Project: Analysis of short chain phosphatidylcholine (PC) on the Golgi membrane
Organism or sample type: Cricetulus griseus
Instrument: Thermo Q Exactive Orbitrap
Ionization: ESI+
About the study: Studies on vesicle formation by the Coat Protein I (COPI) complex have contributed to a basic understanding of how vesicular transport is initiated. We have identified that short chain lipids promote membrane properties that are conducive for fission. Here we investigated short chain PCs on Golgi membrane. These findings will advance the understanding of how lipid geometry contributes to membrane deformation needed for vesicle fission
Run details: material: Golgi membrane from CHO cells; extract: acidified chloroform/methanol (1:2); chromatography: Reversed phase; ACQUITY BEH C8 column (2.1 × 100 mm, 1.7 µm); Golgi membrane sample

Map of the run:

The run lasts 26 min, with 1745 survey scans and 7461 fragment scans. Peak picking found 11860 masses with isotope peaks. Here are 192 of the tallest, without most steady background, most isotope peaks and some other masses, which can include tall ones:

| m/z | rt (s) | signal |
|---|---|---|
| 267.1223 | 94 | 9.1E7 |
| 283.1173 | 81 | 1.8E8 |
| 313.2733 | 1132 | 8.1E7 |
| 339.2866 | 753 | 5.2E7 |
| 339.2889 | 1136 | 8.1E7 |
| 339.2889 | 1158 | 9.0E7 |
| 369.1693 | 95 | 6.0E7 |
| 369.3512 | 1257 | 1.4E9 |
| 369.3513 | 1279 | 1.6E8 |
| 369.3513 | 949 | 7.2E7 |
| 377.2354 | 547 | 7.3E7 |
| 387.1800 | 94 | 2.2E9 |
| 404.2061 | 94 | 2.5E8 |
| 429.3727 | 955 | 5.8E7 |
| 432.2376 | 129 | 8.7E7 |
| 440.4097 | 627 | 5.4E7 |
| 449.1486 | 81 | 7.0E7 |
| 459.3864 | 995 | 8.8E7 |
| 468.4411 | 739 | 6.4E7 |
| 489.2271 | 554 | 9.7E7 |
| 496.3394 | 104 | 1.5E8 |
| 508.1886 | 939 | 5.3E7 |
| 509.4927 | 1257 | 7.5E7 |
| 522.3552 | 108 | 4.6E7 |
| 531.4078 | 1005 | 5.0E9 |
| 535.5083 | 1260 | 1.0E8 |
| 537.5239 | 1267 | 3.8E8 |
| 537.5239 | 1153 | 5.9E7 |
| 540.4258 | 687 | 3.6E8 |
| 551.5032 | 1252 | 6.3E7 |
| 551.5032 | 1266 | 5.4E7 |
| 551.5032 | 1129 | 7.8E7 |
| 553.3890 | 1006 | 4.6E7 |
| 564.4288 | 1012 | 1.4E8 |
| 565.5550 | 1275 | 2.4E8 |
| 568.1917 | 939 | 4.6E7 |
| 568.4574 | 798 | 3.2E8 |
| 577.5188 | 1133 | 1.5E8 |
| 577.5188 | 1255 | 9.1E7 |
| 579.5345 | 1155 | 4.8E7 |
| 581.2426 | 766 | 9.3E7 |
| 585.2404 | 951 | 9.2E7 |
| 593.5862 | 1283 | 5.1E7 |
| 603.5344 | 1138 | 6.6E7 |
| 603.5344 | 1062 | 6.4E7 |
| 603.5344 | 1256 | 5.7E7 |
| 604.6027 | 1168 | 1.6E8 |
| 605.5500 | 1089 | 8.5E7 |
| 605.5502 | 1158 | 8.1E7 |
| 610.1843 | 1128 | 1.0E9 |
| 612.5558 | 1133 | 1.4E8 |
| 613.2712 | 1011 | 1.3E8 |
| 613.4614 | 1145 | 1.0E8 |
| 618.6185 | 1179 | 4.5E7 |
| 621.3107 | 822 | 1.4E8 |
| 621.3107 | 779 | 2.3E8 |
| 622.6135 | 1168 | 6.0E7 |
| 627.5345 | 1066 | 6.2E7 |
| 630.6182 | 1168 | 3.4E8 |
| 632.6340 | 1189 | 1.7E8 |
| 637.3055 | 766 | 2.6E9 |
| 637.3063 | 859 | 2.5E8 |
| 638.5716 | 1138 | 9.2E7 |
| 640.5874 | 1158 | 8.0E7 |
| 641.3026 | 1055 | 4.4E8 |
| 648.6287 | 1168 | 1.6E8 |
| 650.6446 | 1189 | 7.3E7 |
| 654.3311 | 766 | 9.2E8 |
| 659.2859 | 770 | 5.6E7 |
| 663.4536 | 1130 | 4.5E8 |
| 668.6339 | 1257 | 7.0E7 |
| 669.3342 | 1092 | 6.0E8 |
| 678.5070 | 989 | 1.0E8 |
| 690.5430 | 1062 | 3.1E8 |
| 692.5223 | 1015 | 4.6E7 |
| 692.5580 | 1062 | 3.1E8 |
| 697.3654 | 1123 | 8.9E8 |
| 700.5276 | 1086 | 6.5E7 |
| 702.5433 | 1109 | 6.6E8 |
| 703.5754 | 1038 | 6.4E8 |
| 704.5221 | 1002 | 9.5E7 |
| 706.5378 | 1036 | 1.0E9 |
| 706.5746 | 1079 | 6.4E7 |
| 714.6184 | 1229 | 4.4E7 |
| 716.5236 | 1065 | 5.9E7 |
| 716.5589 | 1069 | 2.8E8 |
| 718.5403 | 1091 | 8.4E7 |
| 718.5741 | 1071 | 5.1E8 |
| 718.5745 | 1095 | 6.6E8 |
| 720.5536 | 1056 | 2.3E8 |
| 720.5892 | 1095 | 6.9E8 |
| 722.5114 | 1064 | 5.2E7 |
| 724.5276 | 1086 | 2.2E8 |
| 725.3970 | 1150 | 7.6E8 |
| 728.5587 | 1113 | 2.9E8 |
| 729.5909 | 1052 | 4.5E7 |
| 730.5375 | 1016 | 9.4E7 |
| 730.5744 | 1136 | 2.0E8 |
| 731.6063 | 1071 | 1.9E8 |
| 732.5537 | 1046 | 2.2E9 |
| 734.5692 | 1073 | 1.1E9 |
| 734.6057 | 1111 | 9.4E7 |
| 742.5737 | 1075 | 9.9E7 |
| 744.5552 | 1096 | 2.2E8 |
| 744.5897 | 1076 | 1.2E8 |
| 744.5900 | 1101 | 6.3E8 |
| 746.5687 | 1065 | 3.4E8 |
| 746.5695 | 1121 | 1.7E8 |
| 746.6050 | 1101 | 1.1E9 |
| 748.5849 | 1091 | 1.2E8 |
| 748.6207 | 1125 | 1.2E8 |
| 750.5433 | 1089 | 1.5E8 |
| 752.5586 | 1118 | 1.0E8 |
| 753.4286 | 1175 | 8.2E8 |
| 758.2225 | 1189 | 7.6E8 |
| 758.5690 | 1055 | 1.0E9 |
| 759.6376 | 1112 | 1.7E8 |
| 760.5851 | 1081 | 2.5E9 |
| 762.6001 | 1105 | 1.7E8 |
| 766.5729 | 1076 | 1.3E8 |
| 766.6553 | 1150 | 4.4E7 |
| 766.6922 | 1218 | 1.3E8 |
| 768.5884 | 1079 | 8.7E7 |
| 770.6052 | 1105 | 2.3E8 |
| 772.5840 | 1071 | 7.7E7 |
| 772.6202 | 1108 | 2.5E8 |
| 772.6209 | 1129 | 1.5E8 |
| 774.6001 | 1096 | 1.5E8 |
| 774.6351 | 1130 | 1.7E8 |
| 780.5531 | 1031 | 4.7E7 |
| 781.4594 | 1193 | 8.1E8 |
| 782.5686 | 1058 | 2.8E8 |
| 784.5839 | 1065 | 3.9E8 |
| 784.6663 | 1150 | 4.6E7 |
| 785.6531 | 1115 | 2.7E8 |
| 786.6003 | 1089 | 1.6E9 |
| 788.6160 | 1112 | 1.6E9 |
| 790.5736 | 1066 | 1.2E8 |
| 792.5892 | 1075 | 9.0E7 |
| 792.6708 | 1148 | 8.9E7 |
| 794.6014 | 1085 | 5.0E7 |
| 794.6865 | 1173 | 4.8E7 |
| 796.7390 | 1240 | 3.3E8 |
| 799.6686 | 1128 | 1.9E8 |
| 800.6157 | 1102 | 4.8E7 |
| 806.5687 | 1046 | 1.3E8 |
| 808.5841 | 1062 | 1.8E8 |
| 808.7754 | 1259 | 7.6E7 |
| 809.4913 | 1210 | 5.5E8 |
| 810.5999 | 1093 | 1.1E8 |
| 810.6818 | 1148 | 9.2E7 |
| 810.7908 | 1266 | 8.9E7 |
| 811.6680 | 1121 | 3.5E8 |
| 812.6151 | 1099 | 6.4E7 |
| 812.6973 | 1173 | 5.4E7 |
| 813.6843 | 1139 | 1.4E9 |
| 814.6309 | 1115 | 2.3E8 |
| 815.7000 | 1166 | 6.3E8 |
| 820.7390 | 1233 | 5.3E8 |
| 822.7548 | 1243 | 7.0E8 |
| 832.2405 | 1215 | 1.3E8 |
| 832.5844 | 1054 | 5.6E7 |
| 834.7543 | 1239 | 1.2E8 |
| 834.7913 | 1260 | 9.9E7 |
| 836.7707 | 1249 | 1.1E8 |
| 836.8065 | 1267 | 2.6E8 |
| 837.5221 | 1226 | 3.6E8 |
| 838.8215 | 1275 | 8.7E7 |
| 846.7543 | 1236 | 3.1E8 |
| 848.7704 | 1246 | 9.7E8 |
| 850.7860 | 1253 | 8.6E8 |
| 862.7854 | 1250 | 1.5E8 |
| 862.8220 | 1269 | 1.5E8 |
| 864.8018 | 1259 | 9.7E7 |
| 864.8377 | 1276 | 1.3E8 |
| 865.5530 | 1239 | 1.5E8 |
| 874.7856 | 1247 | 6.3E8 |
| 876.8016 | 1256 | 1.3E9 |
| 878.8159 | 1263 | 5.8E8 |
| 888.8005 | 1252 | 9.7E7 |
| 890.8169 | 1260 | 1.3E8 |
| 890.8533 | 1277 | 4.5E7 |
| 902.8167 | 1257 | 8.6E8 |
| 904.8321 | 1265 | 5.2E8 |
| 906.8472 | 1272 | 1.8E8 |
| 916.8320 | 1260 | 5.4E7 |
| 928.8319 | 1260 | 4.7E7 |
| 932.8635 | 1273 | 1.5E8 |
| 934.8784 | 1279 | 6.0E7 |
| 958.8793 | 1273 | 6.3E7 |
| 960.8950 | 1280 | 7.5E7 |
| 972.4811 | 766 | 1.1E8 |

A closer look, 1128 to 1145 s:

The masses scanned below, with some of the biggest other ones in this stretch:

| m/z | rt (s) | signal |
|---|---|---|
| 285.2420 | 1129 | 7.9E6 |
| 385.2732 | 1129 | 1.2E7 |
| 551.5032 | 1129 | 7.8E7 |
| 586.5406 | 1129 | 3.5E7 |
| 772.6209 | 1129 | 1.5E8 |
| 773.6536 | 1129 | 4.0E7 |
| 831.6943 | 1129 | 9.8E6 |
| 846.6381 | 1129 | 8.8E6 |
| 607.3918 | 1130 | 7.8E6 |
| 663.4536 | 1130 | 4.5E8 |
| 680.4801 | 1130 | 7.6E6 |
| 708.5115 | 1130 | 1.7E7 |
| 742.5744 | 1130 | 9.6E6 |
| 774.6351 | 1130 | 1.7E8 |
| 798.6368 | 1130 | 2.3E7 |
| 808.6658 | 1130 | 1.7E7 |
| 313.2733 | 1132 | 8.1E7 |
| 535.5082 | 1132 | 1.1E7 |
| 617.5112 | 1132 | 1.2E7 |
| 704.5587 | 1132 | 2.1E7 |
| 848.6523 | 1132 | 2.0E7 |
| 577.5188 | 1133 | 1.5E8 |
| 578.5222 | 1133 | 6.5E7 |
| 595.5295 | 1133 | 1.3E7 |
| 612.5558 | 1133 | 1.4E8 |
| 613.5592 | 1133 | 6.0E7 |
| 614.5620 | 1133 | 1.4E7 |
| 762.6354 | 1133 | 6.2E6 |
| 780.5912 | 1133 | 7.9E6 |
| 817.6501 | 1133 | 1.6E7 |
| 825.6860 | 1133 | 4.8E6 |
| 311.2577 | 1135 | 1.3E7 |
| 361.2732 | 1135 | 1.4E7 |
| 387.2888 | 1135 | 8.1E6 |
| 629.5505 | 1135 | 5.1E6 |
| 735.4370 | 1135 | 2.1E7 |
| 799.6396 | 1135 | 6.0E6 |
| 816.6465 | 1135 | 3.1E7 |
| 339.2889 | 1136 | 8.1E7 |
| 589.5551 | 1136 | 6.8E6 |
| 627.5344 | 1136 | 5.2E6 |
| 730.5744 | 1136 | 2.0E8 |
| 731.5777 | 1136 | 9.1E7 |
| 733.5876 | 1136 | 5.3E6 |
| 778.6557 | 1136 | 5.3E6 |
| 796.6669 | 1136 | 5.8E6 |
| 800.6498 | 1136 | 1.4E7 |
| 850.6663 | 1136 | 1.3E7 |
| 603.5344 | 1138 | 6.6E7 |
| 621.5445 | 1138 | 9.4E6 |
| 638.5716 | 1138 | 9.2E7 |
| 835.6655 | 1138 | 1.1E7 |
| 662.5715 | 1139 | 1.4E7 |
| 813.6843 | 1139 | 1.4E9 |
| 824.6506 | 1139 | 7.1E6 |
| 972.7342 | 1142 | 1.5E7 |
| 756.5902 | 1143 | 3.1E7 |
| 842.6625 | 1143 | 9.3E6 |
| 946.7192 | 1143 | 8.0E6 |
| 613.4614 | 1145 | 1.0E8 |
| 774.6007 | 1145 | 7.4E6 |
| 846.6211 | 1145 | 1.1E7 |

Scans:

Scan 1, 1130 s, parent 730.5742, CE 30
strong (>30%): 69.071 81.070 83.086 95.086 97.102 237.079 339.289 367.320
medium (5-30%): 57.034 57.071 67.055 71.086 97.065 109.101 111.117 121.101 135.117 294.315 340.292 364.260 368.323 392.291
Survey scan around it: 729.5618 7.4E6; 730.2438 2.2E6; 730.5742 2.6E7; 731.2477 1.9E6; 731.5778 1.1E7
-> Composition C41H81NO7P+; not identified further.
Peaks: 57.034: C3H5O+; 57.071: C4H9+; 67.055: C5H7+; 69.071: C5H9+; 71.086: C5H11+; 81.070: C6H9+; 83.086: C6H11+; 95.086: C7H11+; 97.065: C6H9O+; 97.102: C7H13+; 109.101: C8H13+; 111.117: C8H15+; 121.101: C9H13+; 135.117: C10H15+; 364.260: C22H36O4+•

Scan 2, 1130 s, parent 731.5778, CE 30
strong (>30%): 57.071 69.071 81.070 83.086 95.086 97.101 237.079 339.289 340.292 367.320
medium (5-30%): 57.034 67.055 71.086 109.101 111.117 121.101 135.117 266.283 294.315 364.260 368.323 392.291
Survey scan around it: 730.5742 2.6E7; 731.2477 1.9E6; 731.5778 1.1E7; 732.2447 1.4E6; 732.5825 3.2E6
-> Composition C41H81NO7P+; not identified further. The selected precursor is its M+1 isotope peak.

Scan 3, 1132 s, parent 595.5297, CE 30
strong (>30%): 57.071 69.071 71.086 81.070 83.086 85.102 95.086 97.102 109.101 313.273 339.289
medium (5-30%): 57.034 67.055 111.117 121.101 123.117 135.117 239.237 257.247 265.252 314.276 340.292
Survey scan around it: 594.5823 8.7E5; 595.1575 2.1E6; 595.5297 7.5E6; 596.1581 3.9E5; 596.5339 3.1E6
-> Composition C37H71O5+; not identified further. Class: Glycerolipids.
Peaks: 57.034: C3H5O+; 57.071: C4H9+; 67.055: C5H7+; 69.071: C5H9+; 71.086: C5H11+; 81.070: C6H9+; 83.086: C6H11+; 85.102: C6H13+; 95.086: C7H11+; 97.102: C7H13+; 109.101: C8H13+; 111.117: C8H15+; 121.101: C9H13+; 135.117: C10H15+; 239.237: C16H31O+

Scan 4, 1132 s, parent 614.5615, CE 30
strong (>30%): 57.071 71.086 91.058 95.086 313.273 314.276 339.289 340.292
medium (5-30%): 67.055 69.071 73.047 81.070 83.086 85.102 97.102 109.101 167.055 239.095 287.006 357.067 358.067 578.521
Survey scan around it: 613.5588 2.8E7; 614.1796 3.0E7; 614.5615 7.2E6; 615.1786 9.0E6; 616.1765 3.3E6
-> Fragments with one fitting formula: 109.101 C8H13+, 97.102 C7H13+, 95.086 C7H11+, 85.102 C6H13+, 83.086 C6H11+, 81.070 C6H9+, 71.086 C5H11+, 69.071 C5H9+, 67.055 C5H7+. No formula scored well. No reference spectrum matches. The spectrum may be mixed.

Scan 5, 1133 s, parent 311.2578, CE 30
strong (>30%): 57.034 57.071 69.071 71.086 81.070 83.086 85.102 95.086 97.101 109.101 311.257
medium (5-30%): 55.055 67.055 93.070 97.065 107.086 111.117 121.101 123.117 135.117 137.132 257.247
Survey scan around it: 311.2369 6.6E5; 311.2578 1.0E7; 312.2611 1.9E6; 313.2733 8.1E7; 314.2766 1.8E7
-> Tentative composition C19H35O3+. This spectrum alone may not be enough to confirm it.
Peaks: 55.055: C4H7+; 57.034: C3H5O+; 57.071: C4H9+; 67.055: C5H7+; 69.071: C5H9+; 71.086: C5H11+; 81.070: C6H9+; 83.086: C6H11+; 85.102: C6H13+; 93.070: C7H9+; 95.086: C7H11+; 97.065: C6H9O+; 97.101: C7H13+; 107.086: C8H11+; 109.101: C8H13+; 111.117: C8H15+; 121.101: C9H13+; 135.117: C10H15+; 137.132: C10H17+; 311.257: C19H35O3+ precursor

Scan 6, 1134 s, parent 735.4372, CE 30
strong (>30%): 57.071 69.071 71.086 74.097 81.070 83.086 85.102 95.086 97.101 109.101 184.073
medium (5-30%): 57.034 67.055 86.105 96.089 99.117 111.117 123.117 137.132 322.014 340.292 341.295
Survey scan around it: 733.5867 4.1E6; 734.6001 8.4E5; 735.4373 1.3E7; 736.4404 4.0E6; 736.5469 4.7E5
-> Fragments with one fitting formula: 137.132 C10H17+, 111.117 C8H15+, 109.101 C8H13+, 99.117 C7H15+, 97.101 C7H13+, 95.086 C7H11+, 85.102 C6H13+, 83.086 C6H11+, 81.070 C6H9+, 74.097 C4H12N+, 71.086 C5H11+, 69.071 C5H9+, 67.055 C5H7+. No formula scored well. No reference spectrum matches.

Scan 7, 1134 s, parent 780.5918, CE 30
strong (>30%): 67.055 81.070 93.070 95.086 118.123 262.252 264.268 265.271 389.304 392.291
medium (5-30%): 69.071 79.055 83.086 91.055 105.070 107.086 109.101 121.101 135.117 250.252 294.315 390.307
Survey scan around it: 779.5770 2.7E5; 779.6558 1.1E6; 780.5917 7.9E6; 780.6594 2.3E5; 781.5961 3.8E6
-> Composition C45H83NO7P+; not identified further.
Peaks: 67.055: C5H7+; 69.071: C5H9+; 79.055: C6H7+; 81.070: C6H9+; 83.086: C6H11+; 91.055: C7H7+; 93.070: C7H9+; 95.086: C7H11+; 105.070: C8H9+; 107.086: C8H11+; 109.101: C8H13+; 118.123: C6H16NO+; 121.101: C9H13+; 135.117: C10H15+

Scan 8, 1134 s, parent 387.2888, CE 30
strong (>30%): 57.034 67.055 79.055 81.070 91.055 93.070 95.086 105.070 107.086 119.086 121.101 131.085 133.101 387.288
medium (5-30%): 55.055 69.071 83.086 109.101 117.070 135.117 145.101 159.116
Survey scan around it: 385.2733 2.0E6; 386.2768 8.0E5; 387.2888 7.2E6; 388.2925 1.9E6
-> Composition C25H39O3+; not identified further.
Peaks: 55.055: C4H7+; 57.034: C3H5O+; 67.055: C5H7+; 69.071: C5H9+; 79.055: C6H7+; 81.070: C6H9+; 83.086: C6H11+; 91.055: C7H7+; 93.070: C7H9+; 95.086: C7H11+; 105.070: C8H9+; 107.086: C8H11+; 109.101: C8H13+; 117.070: C9H9+; 119.086: C9H11+; 121.101: C9H13+; 131.085: C10H11+; 133.101: C10H13+; 135.117: C10H15+; 145.101: C11H13+; 159.116: C12H15+; 387.288: C25H39O3+ precursor

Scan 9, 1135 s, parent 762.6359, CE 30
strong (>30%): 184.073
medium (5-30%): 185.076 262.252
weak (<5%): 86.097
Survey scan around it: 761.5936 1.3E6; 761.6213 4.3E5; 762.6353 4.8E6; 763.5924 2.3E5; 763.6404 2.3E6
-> Level 3: PC O-35:0 | C43H88NO7P | [M+H]+. Sum composition; the individual chains are not resolved.
Peaks: 86.097: C5H12N+; 184.073: C5H15NO4P+

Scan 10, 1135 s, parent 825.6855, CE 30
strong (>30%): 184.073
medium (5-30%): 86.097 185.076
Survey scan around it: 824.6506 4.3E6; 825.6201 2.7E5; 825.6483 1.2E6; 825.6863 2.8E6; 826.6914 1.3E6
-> Tentative composition C48H94N2O6P+.
Peaks: 86.097: C5H12N+; 184.073: C5H15NO4P+

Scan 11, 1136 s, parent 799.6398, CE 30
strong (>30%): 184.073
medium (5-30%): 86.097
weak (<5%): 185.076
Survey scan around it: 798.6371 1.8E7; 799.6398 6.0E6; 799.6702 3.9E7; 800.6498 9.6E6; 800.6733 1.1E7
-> Lipid PC O-38:3 (C46H88NO7P, [M+H]+); chains and positions are not fixed. The selected precursor is its M+1 isotope peak. The spectrum may be mixed.

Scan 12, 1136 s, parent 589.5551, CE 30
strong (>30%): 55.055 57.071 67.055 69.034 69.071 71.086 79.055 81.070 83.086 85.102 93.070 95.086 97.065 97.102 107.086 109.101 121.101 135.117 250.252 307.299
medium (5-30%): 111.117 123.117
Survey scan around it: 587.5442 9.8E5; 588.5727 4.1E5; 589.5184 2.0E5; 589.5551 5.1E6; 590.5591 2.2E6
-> Tentative composition C39H73O3+.
Peaks: 55.055: C4H7+; 57.071: C4H9+; 67.055: C5H7+; 69.034: C4H5O+; 69.071: C5H9+; 71.086: C5H11+; 79.055: C6H7+; 81.070: C6H9+; 83.086: C6H11+; 85.102: C6H13+; 93.070: C7H9+; 95.086: C7H11+; 97.065: C6H9O+; 97.102: C7H13+; 107.086: C8H11+; 109.101: C8H13+; 111.117: C8H15+; 121.101: C9H13+; 135.117: C10H15+

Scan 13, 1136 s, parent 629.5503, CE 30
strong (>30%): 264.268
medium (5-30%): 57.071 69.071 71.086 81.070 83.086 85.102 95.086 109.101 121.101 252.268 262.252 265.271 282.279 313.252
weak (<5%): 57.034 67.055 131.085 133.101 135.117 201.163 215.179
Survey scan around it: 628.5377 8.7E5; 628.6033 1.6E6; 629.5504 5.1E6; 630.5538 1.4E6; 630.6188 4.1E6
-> Fragments with one fitting formula: 121.101 C9H13+, 109.101 C8H13+, 95.086 C7H11+, 85.102 C6H13+, 83.086 C6H11+, 81.070 C6H9+, 71.086 C5H11+, 69.071 C5H9+. No formula scored well. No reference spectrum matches.

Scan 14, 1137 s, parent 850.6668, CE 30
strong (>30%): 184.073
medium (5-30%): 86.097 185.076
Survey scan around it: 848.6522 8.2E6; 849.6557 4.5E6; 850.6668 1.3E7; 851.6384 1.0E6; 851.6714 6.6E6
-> ether phosphatidylcholine; PC O-42:5; C50H92NO7P; [M+H]+. Sum composition; the individual chains are not resolved.
Peaks: 86.097: C5H12N+; 184.073: C5H15NO4P+

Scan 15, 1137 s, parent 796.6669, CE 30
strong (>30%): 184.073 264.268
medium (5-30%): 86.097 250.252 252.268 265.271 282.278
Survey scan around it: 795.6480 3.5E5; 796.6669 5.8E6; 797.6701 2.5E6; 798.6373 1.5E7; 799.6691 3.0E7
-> HexCer 18:1;O2/23:1, C47H89NO8, [M+H]+; hexosylceramide by its class-specific fragments.

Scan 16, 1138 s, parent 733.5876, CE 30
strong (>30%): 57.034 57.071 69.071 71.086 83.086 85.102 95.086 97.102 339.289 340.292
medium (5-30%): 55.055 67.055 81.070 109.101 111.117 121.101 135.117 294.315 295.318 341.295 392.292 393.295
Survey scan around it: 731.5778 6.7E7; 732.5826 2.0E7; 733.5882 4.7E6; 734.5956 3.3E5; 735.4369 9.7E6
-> Fragments with one fitting formula: 135.117 C10H15+, 121.101 C9H13+, 111.117 C8H15+, 109.101 C8H13+, 97.102 C7H13+, 95.086 C7H11+, 85.102 C6H13+, 83.086 C6H11+, 81.070 C6H9+, 71.086 C5H11+, 69.071 C5H9+, 67.055 C5H7+. No formula scored well. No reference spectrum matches.

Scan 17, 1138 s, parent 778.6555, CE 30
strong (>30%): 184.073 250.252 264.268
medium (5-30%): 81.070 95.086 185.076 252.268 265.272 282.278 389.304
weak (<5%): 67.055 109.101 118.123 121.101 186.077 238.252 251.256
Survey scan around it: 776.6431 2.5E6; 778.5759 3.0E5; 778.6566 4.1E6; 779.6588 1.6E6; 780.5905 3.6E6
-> Appears at about the same time as scan 15, and the two masses fit one molecule, C47H89NO8, as [M+H]+ there and [M+H-H2O]+ here. Going by this scan only: Fragments with one fitting formula: 95.086 C7H11+, 81.070 C6H9+. No formula scored well. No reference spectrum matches.

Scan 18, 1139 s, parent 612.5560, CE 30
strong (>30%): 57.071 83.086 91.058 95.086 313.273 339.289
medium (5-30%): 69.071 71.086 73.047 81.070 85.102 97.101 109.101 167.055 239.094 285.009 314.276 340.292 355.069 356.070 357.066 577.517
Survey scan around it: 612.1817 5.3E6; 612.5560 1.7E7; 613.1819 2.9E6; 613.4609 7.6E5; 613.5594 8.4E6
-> Comes out with scan 3, and the two masses fit one molecule, C37H70O5, as [M+H]+ there and [M+NH4]+ here. That would make the ion C37H74NO5+.

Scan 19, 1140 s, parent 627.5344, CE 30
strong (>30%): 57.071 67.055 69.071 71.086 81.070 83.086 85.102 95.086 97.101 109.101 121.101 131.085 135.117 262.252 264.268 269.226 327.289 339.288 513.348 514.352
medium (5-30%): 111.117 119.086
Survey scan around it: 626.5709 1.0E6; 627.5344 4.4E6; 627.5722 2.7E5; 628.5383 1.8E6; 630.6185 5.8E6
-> Tentative composition C41H71O4+.
Peaks: 57.071: C4H9+; 67.055: C5H7+; 69.071: C5H9+; 71.086: C5H11+; 81.070: C6H9+; 83.086: C6H11+; 85.102: C6H13+; 95.086: C7H11+; 97.101: C7H13+; 109.101: C8H13+; 111.117: C8H15+; 119.086: C9H11+; 121.101: C9H13+; 131.085: C10H11+; 135.117: C10H15+

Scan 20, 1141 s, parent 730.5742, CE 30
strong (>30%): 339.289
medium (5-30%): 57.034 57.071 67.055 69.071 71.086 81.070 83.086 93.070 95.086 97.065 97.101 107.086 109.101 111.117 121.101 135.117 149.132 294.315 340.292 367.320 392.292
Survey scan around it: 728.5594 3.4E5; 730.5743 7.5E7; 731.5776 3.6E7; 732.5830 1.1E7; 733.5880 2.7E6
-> Composition C41H81NO7P+; not identified further. Class: Glycerophospholipids.
Peaks: 57.034: C3H5O+; 57.071: C4H9+; 67.055: C5H7+; 69.071: C5H9+; 71.086: C5H11+; 81.070: C6H9+; 83.086: C6H11+; 93.070: C7H9+; 95.086: C7H11+; 97.065: C6H9O+; 97.101: C7H13+; 107.086: C8H11+; 109.101: C8H13+; 111.117: C8H15+; 121.101: C9H13+; 135.117: C10H15+; 149.132: C11H17+; 392.292: C24H40O4+•

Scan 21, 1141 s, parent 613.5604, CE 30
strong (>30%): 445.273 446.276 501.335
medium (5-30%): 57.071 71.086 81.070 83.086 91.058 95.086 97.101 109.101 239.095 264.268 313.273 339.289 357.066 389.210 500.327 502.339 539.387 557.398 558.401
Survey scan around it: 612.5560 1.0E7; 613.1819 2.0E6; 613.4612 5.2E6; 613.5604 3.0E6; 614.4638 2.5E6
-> Composition C37H74NO5+; not identified further. The selected precursor is its M+1 isotope peak. The spectrum may be mixed.

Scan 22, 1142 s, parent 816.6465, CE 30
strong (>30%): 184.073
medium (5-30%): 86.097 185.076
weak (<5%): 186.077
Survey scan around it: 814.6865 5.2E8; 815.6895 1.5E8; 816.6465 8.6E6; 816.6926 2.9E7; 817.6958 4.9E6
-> Likely formula C46H90NO8P ([M+H]+, ion C46H91NO8P+). Class: Glycerophospholipids.
Peaks: 86.097: C5H12N+; 184.073: C5H15NO4P+

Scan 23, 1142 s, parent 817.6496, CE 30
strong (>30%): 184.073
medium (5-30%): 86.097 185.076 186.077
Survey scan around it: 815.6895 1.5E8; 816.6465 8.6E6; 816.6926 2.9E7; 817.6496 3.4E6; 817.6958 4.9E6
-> Lipid PC 38:1 (C46H90NO8P, [M+H]+); chains and positions are not fixed. The selected precursor is its M+1 isotope peak. The spectrum may be mixed.

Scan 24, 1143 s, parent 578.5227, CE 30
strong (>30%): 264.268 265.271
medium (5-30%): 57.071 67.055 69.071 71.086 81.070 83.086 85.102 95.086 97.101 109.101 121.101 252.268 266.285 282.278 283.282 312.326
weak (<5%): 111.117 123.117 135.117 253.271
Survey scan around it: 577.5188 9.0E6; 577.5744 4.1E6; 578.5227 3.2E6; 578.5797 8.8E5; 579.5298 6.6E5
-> Fragments with one fitting formula: 121.101 C9H13+, 109.101 C8H13+, 97.101 C7H13+, 95.086 C7H11+, 85.102 C6H13+, 83.086 C6H11+, 81.070 C6H9+, 71.086 C5H11+, 69.071 C5H9+, 67.055 C5H7+. No formula scored well. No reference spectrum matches.

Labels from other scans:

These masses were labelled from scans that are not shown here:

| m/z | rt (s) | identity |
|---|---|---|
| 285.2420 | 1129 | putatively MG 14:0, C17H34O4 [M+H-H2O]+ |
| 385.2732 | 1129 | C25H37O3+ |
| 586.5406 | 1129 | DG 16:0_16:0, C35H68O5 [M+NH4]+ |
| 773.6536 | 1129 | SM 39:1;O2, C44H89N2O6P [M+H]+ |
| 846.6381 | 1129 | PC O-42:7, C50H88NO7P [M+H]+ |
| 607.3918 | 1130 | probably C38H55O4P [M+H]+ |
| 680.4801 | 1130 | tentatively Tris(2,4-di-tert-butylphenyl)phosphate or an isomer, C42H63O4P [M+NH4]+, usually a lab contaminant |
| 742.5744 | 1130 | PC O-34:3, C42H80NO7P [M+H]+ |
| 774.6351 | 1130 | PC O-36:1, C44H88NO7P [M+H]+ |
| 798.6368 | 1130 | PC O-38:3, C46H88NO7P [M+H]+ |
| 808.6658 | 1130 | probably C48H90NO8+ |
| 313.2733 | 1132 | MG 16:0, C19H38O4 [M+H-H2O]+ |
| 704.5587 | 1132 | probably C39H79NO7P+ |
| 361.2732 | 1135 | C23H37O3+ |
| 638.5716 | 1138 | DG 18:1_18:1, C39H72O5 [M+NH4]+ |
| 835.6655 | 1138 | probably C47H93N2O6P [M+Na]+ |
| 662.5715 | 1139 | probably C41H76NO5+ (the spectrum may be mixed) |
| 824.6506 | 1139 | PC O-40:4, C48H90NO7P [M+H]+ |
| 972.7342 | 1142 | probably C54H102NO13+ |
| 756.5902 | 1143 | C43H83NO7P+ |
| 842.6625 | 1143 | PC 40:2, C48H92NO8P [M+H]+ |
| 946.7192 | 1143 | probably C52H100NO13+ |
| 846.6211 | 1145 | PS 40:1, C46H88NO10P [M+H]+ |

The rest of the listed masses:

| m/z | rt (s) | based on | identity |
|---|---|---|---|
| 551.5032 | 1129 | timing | probably [M+H-H2O]+ of the molecule that gives 586.5406 (DG 16:0_16:0) |
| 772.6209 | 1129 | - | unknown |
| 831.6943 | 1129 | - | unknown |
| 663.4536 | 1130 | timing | probably [M+H]+ of the molecule that gives 680.4801 (tentatively Tris(2,4-di-tert-butylphenyl)phosphate or an isomer), usually a lab contaminant |
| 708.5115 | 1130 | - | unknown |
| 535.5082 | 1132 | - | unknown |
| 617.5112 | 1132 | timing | probably [M+Na]+ of the molecule that gives 612.5558 (C37H70O5) |
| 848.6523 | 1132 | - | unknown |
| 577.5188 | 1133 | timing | probably [M+H-H2O]+ of the molecule that gives 612.5558 (C37H70O5) |
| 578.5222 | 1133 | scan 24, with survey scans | probably an isotope peak of 577.5188 |
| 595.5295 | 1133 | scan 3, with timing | probably [M+H]+ of the molecule that gives 612.5558 (C37H70O5) |
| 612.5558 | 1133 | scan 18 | probably C37H74NO5+, which with 595.5295, 617.5112 and 577.5188 fits [M+NH4]+ of C37H70O5 |
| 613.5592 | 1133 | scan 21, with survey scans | probably an isotope peak of 612.5558 |
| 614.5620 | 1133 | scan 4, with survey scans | probably an isotope peak of 612.5558 |
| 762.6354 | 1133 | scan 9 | PC O-35:0, C43H88NO7P [M+H]+ |
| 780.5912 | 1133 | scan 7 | C45H83NO7P+ |
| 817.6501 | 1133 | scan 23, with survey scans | probably an isotope peak of 816.6465 |
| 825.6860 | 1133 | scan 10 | tentatively C48H94N2O6P+ |
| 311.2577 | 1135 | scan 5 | tentatively C19H35O3+ |
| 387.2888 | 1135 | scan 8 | C25H39O3+ |
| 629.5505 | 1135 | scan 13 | unknown |
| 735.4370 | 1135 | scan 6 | unknown |
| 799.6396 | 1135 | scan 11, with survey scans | probably an isotope peak of 798.6368 |
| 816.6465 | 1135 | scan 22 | probably C46H90NO8P [M+H]+ |
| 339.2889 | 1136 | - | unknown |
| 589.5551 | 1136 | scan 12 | tentatively C39H73O3+ |
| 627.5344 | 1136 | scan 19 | tentatively C41H71O4+ |
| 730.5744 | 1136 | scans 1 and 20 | C41H81NO7P+ |
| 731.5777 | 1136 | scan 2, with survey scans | probably an isotope peak of 730.5744 |
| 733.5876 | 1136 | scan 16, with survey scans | probably an isotope peak of 730.5744 |
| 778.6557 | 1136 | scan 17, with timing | probably [M+H-H2O]+ of the molecule that gives 796.6669 (HexCer 18:1;O2/23:1) |
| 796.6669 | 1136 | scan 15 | HexCer 18:1;O2/23:1, C47H89NO8 [M+H]+ |
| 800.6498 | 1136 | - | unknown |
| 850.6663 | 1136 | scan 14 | PC O-42:5, C50H92NO7P [M+H]+ |
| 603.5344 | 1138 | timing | probably [M+H-H2O]+ of the molecule that gives 638.5716 (DG 18:1_18:1) |
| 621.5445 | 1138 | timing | probably [M+H]+ of the molecule that gives 638.5716 (DG 18:1_18:1) |
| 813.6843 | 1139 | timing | probably [M+H]+ of the molecule that gives 835.6655 (C47H93N2O6P) |
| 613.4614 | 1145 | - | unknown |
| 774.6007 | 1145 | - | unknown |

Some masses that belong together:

- At 1129 s, 2 masses probably come from one molecule, DG 16:0_16:0 (C35H68O5): 586.5406 [M+NH4]+ and 551.5032 [M+H-H2O]+.
- At 1130 s, 2 masses probably come from one molecule, tentatively Tris(2,4-di-tert-butylphenyl)phosphate or an isomer (C42H63O4P), usually a lab contaminant: 680.4801 [M+NH4]+ and 663.4536 [M+H]+.
- At 1133 s, 4 masses probably come from one molecule, C37H70O5: 612.5558 [M+NH4]+, 595.5295 [M+H]+, 617.5112 [M+Na]+ and 577.5188 [M+H-H2O]+.
- At 1136 s, 2 masses probably come from one molecule, HexCer 18:1;O2/23:1 (C47H89NO8): 796.6669 [M+H]+ and 778.6557 [M+H-H2O]+.
- At 1138 s, 3 masses probably come from one molecule, DG 18:1_18:1 (C39H72O5): 638.5716 [M+NH4]+, 621.5445 [M+H]+ and 603.5344 [M+H-H2O]+.
- At 1138 s, 2 masses probably come from one molecule, C47H93N2O6P: 835.6655 [M+Na]+ and 813.6843 [M+H]+.